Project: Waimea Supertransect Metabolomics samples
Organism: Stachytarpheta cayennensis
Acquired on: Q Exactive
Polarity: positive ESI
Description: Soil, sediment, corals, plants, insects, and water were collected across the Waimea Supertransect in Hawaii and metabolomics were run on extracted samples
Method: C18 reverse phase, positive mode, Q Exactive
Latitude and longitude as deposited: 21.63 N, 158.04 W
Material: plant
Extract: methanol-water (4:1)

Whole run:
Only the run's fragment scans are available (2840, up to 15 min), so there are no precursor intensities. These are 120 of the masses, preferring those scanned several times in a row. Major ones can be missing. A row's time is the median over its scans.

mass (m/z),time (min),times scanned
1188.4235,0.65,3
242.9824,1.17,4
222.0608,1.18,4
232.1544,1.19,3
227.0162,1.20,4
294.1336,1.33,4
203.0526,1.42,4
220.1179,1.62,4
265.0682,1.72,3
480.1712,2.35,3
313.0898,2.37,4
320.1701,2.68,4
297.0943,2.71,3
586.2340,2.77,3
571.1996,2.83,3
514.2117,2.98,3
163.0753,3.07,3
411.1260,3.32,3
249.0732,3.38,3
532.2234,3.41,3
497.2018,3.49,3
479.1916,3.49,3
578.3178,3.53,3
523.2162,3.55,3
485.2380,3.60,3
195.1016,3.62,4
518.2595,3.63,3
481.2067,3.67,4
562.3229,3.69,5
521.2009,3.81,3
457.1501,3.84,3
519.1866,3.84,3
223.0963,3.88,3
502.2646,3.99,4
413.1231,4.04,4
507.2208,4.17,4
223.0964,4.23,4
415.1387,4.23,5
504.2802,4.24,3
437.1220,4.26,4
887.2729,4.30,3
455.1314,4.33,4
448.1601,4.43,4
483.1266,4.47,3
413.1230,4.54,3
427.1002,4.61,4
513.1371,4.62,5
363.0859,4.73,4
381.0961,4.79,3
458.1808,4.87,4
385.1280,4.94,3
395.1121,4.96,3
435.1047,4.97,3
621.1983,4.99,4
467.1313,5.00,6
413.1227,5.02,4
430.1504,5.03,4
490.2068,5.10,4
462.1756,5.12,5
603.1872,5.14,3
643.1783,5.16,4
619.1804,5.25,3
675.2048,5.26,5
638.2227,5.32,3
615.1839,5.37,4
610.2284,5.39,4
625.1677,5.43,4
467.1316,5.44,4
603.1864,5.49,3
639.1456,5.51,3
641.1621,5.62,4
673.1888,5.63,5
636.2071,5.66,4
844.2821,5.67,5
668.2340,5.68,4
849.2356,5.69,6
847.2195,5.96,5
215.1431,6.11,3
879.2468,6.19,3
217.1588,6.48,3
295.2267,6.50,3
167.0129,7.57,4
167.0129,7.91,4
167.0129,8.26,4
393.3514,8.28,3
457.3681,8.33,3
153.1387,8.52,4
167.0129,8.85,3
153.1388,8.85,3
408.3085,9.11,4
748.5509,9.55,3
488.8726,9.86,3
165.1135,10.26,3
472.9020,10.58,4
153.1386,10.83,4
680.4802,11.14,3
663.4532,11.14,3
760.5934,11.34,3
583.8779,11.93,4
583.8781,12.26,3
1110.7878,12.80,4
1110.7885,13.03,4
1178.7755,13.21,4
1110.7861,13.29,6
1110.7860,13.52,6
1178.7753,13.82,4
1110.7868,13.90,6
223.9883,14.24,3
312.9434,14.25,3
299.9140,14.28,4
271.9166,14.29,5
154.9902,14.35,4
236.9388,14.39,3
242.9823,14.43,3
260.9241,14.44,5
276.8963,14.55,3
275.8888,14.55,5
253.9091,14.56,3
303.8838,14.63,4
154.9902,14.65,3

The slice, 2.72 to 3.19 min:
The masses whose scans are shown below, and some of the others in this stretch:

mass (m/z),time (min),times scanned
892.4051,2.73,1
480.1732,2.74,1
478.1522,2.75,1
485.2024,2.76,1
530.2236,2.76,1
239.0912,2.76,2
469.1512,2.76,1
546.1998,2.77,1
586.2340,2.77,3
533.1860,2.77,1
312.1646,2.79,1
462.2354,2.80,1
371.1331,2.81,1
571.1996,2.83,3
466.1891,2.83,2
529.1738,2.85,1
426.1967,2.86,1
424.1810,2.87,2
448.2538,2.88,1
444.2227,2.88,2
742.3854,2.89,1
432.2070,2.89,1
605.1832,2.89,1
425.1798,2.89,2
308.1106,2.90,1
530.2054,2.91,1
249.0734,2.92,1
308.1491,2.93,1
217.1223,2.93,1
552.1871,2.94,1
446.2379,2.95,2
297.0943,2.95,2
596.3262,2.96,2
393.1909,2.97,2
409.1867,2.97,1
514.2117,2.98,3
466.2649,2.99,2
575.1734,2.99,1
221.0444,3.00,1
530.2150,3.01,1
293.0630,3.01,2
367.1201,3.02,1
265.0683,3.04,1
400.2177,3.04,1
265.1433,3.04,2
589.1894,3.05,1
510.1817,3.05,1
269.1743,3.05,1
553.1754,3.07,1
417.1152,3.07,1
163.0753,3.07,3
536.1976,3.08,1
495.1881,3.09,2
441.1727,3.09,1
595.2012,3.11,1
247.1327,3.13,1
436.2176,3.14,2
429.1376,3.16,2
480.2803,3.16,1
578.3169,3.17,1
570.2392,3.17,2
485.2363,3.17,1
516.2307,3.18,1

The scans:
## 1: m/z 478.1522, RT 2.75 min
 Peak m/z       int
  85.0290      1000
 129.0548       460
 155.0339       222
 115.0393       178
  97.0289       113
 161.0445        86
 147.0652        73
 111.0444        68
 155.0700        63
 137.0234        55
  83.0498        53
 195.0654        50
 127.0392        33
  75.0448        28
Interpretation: Likely magnesium adduct ion: MgC15H33NO12Cl+. (p = 0.56)

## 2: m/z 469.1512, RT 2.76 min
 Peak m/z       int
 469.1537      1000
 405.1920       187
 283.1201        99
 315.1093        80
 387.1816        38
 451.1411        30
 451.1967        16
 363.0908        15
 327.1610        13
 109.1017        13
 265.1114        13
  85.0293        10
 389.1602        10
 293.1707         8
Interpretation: Neutral losses: H2O to 451.1411. Small ions: 109.1017 C8H13+. Candidate ion formulas, none certain: C21H26N4NaO5S+ 0.13. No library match.

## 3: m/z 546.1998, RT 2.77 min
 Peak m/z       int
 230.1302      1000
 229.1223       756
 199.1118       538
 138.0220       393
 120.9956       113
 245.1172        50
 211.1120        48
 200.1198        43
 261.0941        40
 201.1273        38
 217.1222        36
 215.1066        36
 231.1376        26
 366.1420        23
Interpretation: Candidate ion formulas, none certain: C24H36NO11S+ 0.81. Under C24H36NO11S+: assigned product ions: 245.1172 C15H17O3+, 229.1223 C15H17O2+, 211.1120 C15H15O+, 199.1118 C14H15O+, 120.9956 C3H5O3S+. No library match.

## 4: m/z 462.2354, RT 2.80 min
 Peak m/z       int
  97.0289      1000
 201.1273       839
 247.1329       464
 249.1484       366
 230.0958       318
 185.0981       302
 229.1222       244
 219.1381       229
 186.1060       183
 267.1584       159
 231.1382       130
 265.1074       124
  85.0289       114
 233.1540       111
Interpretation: Small ions: 97.0289 C5H5O2+, 85.0289 C4H5O2+. No formula scored well. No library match.

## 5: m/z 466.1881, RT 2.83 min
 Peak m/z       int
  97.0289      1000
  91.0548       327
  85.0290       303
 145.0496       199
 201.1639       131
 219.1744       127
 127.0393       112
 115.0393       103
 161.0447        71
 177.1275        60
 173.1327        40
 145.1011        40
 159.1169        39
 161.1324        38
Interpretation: Small ions: 161.0447 C6H9O5+, 127.0393 C6H7O3+, 115.0393 C5H7O3+, 97.0289 C5H5O2+, 91.0548 C7H7+, 85.0290 C4H5O2+. Possible markers: 91.0548 (benzyl or tropylium). Candidate ion formulas, none certain: C23H32NO7S+ 0.21. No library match.

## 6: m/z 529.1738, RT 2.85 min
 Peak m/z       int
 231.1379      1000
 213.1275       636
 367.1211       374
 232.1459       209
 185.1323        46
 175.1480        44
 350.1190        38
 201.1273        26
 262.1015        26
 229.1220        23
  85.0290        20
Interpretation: Neutral losses: C6H10O5 to 367.1211. Candidate ion formulas, none certain: C24H33O11S+ 0.42; C18H34NaO16+ 0.31. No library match.

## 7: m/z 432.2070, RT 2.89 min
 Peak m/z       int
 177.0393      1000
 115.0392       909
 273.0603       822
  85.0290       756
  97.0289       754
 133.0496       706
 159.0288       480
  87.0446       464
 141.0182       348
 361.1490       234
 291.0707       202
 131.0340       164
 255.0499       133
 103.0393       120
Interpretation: C16H34NO12+; most likely C16H30O12 as [M+NH4]+. No structure assigned. (p = 0.74).
Peak formulas, by exact mass:
  85.0290 C4H5O2+
  87.0446 C4H7O2+
  97.0289 C5H5O2+
  103.0393 C4H7O3+
  115.0392 C5H7O3+
  131.0340 C5H7O4+
  133.0496 C5H9O4+
  141.0182 C6H5O4+
  159.0288 C6H7O5+
  177.0393 C6H9O6+
  361.1490 C16H25O9+

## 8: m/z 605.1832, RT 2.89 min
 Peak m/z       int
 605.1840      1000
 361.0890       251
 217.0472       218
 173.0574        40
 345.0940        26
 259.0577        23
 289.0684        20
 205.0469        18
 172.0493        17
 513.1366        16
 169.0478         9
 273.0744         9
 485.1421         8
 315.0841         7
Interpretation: C27H34NaO14+; most likely C27H34O14 as [M+Na]+. No structure assigned. (p = 0.72).
Peak formulas, by exact mass:
  173.0574 C9H10NaO2+
  205.0469 C9H10NaO4+
  217.0472 C10H10NaO4+
  259.0577 C12H12NaO5+
  289.0684 C13H14NaO6+
  345.0940 C16H18NaO7+
  361.0890 C16H18NaO8+
  513.1366 C24H26NaO11+ (loss of C3H8O3)
  605.1840 C27H34NaO14+ (precursor)

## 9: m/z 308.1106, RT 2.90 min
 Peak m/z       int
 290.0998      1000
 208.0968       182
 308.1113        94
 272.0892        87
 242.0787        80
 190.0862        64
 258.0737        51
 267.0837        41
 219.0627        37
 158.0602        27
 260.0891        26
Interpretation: Likely calcium adduct ion: CaC7H23N3O6Na+. (p = 0.51)

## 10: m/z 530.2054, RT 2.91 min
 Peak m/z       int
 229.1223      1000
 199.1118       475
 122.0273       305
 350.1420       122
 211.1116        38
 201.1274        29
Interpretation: C24H36NO10S+; most likely C24H35NO10S as [M+H]+. No structure assigned. (p = 0.86). Class: Organooxygen compounds.
Peak formulas, by exact mass:
  122.0273 C3H8NO2S+
  199.1118 C14H15O+
  229.1223 C15H17O2+
  350.1420 C18H24NO4S+ (loss of C6H12O6)

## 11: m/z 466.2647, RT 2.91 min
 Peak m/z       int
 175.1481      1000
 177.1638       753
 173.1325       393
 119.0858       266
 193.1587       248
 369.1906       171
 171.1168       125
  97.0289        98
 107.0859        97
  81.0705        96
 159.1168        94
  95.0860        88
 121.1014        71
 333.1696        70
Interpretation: Tentative composition C21H40NO10+. (p = 0.59).
Peak formulas, by exact mass:
  81.0705 C6H9+
  95.0860 C7H11+
  97.0289 C5H5O2+
  107.0859 C8H11+
  119.0858 C9H11+
  121.1014 C9H13+
  159.1168 C12H15+
  171.1168 C13H15+
  173.1325 C13H17+
  175.1481 C13H19+
  177.1638 C13H21+
  193.1587 C13H21O+
  333.1696 C19H25O5+
  369.1906 C19H29O7+

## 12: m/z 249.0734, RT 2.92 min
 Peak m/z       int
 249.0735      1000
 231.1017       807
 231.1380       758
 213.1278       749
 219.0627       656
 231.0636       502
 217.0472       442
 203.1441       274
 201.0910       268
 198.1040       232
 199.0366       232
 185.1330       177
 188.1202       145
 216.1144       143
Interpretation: Ion formula C11H14NaO5+; adduct and structure open. A better scan would help confirm this.

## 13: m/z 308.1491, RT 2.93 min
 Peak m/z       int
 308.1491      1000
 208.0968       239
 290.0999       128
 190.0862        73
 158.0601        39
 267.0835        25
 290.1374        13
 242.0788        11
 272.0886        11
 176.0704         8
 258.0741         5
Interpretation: Tentative composition C16H22NO5+. (p = 0.50).
Peak formulas, by exact mass:
  158.0601 C10H8NO+ (loss of C6H14O4)
  190.0862 C11H12NO2+ (loss of C5H10O3)
  208.0968 C11H14NO3+ (loss of C5H8O2)
  308.1491 C16H22NO5+ (precursor)
Structure candidates for C16H21NO5 [M+H]+, most likely first:
  CC=C(C)C(=O)OCC1=CCC2C(C(=O)OC)=CNC(O)C12 (in silico), p=0.10
  not listed, p=0.90

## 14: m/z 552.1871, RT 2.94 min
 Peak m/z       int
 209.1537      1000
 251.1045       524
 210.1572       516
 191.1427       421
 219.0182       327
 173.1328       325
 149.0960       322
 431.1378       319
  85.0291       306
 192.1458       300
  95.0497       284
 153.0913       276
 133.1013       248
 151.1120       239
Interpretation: Appears at about the same time as scan 10, and the two masses fit one molecule, C24H35NO10S, as [M+H]+ there and [M+Na]+ here. That would make the ion C24H35NNaO10S+.
Peak formulas, by exact mass:
  85.0291 C4H5O2+
  95.0497 C6H7O+
  133.1013 C10H13+
  149.0960 C10H13O+
  151.1120 C10H15O+
  153.0913 C9H13O2+
  173.1328 C13H17+
  191.1427 C13H19O+
  209.1537 C13H21O2+
  219.0182 C4H11O8S+
  251.1045 C15H16NaO2+
  431.1378 C19H27O9S+ (loss of C5H8NNaO)

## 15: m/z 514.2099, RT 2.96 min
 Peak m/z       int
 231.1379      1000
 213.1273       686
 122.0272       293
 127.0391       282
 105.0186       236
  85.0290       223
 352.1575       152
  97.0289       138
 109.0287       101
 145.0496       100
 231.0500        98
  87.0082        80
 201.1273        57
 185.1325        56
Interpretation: C24H36NO9S+; most likely C24H35NO9S as [M+H]+. No structure assigned. (p = 0.84).
Peak formulas, by exact mass:
  85.0290 C4H5O2+
  87.0082 C3H3O3+
  97.0289 C5H5O2+
  105.0186 C3H5O4+
  109.0287 C6H5O2+
  122.0272 C3H8NO2S+
  127.0391 C6H7O3+
  145.0496 C6H9O4+
  185.1325 C14H17+
  201.1273 C14H17O+
  213.1273 C15H17O+
  231.0500 C9H11O7+
  231.1379 C15H19O2+
  352.1575 C18H26NO4S+ (loss of C6H10O5)

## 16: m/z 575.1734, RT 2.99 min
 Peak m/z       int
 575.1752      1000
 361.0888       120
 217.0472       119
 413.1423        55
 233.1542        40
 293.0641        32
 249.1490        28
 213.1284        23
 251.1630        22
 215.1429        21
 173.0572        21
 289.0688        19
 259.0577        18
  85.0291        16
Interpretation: Tentative composition C26H32NaO13+. Another ion of the same compound would help confirm this. (p = 0.62).
Peak formulas, by exact mass:
  85.0291 C4H5O2+
  173.0572 C9H10NaO2+
  213.1284 C15H17O+
  215.1429 C15H19O+
  217.0472 C10H10NaO4+
  233.1542 C15H21O2+
  249.1490 C15H21O3+
  251.1630 C13H24NaO3+
  259.0577 C12H12NaO5+
  289.0688 C13H14NaO6+
  293.0641 C12H14NaO7+
  361.0888 C16H18NaO8+
  413.1423 C17H26NaO10+ (loss of C9H6O3)
  575.1752 C26H32NaO13+ (precursor)

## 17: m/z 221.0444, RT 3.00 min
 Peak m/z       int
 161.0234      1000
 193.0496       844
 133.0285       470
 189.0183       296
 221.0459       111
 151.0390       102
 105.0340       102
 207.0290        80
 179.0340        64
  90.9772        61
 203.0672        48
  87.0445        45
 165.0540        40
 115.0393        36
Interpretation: Ion formula C11H9O5+; adduct and structure open. (p = 1.00).
Peak formulas, by exact mass:
  105.0340 C7H5O+ (loss of C4H4O4)
  133.0285 C8H5O2+ (loss of C3H4O3)
  151.0390 C8H7O3+ (loss of C3H2O2)
  161.0234 C9H5O3+ (loss of C2H4O2)
  179.0340 C9H7O4+ (loss of C2H2O)
  193.0496 C10H9O4+ (loss of CO)
  207.0290 C10H7O5+ (loss of CH2)
  221.0459 C11H9O5+ (precursor)

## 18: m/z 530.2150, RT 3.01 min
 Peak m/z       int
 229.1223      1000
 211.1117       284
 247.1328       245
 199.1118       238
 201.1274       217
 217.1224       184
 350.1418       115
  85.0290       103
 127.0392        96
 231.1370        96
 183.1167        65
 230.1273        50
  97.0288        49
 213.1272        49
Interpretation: Small ions: 127.0392 C6H7O3+, 85.0290 C4H5O2+. No formula scored well. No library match.

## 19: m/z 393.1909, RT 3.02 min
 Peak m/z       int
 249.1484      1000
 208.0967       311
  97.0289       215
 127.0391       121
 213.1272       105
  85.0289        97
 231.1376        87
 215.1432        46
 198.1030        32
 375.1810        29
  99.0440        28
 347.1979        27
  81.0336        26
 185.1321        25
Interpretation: Neutral losses: C6H12O6 to 213.1272. Small ions: 127.0391 C6H7O3+, 97.0289 C5H5O2+, 85.0289 C4H5O2+. No formula scored well. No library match.

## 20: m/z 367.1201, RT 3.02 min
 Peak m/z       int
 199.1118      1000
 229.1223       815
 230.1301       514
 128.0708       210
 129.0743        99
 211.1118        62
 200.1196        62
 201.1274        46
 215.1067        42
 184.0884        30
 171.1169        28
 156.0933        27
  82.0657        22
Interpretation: Small ions: 128.0708 C6H10NO2+. Candidate ion formulas, none certain: C20H20N2O3P+ 0.43; C21H20ClN2O2+ 0.09. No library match.

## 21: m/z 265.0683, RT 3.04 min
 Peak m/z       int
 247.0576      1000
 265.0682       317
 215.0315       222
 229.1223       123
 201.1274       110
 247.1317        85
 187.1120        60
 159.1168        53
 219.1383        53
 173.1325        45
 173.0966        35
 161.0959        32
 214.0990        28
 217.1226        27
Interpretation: C11H14NaO6+; most likely C11H14O6 as [M+Na]+. No structure assigned. A better scan would help confirm this. (p = 0.91).
Peak formulas, by exact mass:
  247.0576 C11H12NaO5+ (loss of H2O)
  265.0682 C11H14NaO6+ (precursor)
Structure candidates for C11H14O6 [M+Na]+, most likely first:
  COC(=O)C1=COC(O)C2C(C)=CC(O)C12O, p=0.08
  COC(=O)C1=COC(O)C2C(CO)=CCC12O (in silico), p=0.04
  not listed, p=0.88

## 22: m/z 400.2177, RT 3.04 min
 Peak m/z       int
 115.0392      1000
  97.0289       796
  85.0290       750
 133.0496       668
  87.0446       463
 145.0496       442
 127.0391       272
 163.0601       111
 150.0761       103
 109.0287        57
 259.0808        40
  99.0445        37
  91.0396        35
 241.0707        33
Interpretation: C16H34NO10+; most likely C16H30O10 as [M+NH4]+. No structure assigned. (p = 0.99).
Peak formulas, by exact mass:
  85.0290 C4H5O2+
  87.0446 C4H7O2+
  97.0289 C5H5O2+
  109.0287 C6H5O2+
  115.0392 C5H7O3+
  127.0391 C6H7O3+
  133.0496 C5H9O4+
  145.0496 C6H9O4+
  150.0761 C5H12NO4+
  163.0601 C6H11O5+
Structure candidates for C16H30O10 [M+NH4]+, most likely first:
  CC(C)CCOC1OC(COC2OCC(O)C(O)C2O)C(O)C(O)C1O, p=0.13
  CCCCCOC1OC(COC2OCC(O)C(O)C2O)C(O)C(O)C1O (in silico), p=0.07
  not listed, p=0.80

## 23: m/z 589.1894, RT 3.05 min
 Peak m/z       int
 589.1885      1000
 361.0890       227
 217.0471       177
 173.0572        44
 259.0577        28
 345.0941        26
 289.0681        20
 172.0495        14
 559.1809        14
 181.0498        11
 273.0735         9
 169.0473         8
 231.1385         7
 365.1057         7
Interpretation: C27H34NaO13+; most likely C27H34O13 as [M+Na]+. No structure assigned. (p = 0.79).
Peak formulas, by exact mass:
  173.0572 C9H10NaO2+
  181.0498 C9H9O4+
  217.0471 C10H10NaO4+
  259.0577 C12H12NaO5+
  273.0735 C13H14NaO5+
  289.0681 C13H14NaO6+
  345.0941 C16H18NaO7+
  361.0890 C16H18NaO8+
  559.1809 C26H32NaO12+ (loss of CH2O)
  589.1885 C27H34NaO13+ (precursor)

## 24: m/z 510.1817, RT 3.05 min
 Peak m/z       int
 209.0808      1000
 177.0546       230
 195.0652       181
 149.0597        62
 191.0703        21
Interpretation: Ion formula C20H32NO14+; adduct and structure open. (p = 1.00).
Peak formulas, by exact mass:
  149.0597 C9H9O2+
  177.0546 C10H9O3+
  195.0652 C10H11O4+
  209.0808 C11H13O4+

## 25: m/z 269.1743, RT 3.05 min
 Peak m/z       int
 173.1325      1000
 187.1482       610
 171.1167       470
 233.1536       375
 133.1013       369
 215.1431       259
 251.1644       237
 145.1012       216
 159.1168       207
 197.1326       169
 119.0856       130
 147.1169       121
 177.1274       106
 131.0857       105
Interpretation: C15H25O4+; most likely C15H24O4 as [M+H]+. No structure assigned. (p = 0.83).
Peak formulas, by exact mass:
  119.0856 C9H11+ (loss of C6H14O4)
  131.0857 C10H11+
  133.1013 C10H13+ (loss of C5H12O4)
  145.1012 C11H13+
  147.1169 C11H15+ (loss of C4H10O4)
  159.1168 C12H15+
  171.1167 C13H15+
  173.1325 C13H17+
  177.1274 C12H17O+ (loss of C3H8O3)
  187.1482 C14H19+
  197.1326 C15H17+
  215.1431 C15H19O+ (loss of 3 H2O)
  233.1536 C15H21O2+ (loss of 2 H2O)
  251.1644 C15H23O3+ (loss of H2O)

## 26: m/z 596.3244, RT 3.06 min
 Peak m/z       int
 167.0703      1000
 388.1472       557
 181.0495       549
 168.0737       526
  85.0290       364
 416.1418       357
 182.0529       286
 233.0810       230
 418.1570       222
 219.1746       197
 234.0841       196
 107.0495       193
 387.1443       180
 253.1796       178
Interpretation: Ion formula C27H50NO13+; adduct and structure open. (p = 0.97).
Peak formulas, by exact mass:
  85.0290 C4H5O2+
  107.0495 C7H7O+
  167.0703 C9H11O3+
  181.0495 C9H9O4+
  219.1746 C15H23O+
  233.0810 C13H13O4+
  253.1796 C15H25O3+
  388.1472 C13H26NO12+
  416.1418 C14H26NO13+ (loss of C13H24)
  418.1570 C14H28NO13+ (loss of C13H22)

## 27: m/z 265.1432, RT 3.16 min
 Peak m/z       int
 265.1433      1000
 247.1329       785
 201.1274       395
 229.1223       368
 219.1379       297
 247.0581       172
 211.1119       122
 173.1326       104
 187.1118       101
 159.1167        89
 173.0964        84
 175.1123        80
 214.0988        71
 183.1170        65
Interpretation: C15H21O4+; most likely C15H20O4 as [M+H]+. No structure assigned. (p = 0.87).
Peak formulas, by exact mass:
  159.1167 C12H15+ (loss of C3H6O4)
  173.0964 C12H13O+ (loss of C3H8O3)
  173.1326 C13H17+ (loss of C2H4O4)
  175.1123 C12H15O+ (loss of C3H6O3)
  183.1170 C14H15+
  187.1118 C13H15O+ (loss of C2H6O3)
  201.1274 C14H17O+ (loss of CH2O2 + H2O)
  211.1119 C15H15O+ (loss of 3 H2O)
  219.1379 C14H19O2+ (loss of CH2O2)
  229.1223 C15H17O2+ (loss of 2 H2O)
  247.1329 C15H19O3+ (loss of H2O)
  265.1433 C15H21O4+ (precursor)
Structure candidates for C15H20O4 [M+H]+, most likely first:
  14-Hydroxy-Parthenolide, C=C1C(=O)OC2C1CCC(CO)=CCCC1(C)OC21, p=0.10
  Illudin S, CC1=C2C(=CC(C)(CO)C2O)C(=O)C(C)(O)C12CC2, p=0.08
  not listed, p=0.82

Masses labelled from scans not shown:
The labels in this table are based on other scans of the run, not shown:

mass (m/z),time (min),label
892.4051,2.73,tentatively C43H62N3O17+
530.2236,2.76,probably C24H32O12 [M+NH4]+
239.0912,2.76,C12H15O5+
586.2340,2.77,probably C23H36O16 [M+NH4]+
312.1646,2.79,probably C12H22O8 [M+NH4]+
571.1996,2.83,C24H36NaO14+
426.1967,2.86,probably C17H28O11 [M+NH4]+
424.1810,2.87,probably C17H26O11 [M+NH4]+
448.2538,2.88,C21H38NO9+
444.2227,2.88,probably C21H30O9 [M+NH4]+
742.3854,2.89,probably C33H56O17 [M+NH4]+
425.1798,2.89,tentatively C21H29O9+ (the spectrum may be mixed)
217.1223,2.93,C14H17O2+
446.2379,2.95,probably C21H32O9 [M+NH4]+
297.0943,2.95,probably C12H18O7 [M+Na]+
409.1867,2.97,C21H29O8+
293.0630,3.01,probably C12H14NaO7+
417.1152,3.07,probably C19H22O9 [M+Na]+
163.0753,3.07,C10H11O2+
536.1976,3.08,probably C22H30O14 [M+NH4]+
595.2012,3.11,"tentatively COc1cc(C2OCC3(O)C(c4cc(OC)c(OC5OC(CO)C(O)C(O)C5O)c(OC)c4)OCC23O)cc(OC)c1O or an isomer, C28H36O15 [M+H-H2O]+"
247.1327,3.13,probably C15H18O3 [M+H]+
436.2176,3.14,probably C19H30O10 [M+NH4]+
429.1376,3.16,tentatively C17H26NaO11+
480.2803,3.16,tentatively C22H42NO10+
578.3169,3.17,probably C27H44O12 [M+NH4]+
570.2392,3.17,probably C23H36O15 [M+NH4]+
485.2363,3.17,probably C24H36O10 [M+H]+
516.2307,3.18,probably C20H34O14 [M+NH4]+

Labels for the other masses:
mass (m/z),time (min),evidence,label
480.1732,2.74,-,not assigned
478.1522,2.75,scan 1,probably a magnesium adduct ion
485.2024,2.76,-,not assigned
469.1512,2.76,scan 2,not assigned
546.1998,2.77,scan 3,not assigned
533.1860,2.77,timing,probably [M+H-2H2O]+ of the molecule that gives 586.2340 (C23H36O16)
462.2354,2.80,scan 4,not assigned
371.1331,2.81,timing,probably [M+H-2H2O]+ of the molecule that gives 424.1810 (C17H26O11)
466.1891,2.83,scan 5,not assigned
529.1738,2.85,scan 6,not assigned
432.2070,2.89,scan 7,probably C16H30O12 [M+NH4]+
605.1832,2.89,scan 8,probably C27H34O14 [M+Na]+
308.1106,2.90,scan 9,probably a calcium adduct ion
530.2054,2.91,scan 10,probably C24H35NO10S [M+H]+
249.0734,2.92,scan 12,probably C11H14NaO5+
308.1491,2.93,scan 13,tentatively C16H22NO5+
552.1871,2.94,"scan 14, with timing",probably [M+Na]+ of the molecule that gives 530.2054 (C24H35NO10S)
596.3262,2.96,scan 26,C27H50NO13+
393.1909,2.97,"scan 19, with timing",probably [M+H-2H2O]+ of the molecule that gives 446.2379 (C21H32O9)
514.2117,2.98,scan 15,probably C24H35NO9S [M+H]+
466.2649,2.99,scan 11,tentatively C21H40NO10+
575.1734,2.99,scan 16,tentatively C26H32NaO13+
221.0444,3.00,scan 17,C11H9O5+
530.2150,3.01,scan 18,not assigned
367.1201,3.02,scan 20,not assigned
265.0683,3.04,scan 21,probably C11H14O6 [M+Na]+
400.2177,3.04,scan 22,probably C16H30O10 [M+NH4]+
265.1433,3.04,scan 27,probably C15H20O4 [M+H]+
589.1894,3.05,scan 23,probably C27H34O13 [M+Na]+
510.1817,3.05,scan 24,C20H32NO14+
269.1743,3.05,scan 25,probably C15H24O4 [M+H]+
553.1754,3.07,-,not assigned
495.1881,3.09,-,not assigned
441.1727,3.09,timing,probably [M+Na]+ of the molecule that gives 436.2176 (C19H30O10)

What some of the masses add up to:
- At 2.77 min, 2 masses probably come from one molecule, C23H36O16: 586.2340 [M+NH4]+ and 533.1860 [M+H-2H2O]+.
- At 2.87 min, 2 masses probably come from one molecule, C17H26O11: 424.1810 [M+NH4]+ and 371.1331 [M+H-2H2O]+.
- At 2.91 min, 2 masses probably come from one molecule, C24H35NO10S: 530.2054 [M+H]+ and 552.1871 [M+Na]+.
- At 2.95 min, 2 masses probably come from one molecule, C21H32O9: 446.2379 [M+NH4]+ and 393.1909 [M+H-2H2O]+.
- At 3.14 min, 2 masses probably come from one molecule, C19H30O10: 436.2176 [M+NH4]+ and 441.1727 [M+Na]+.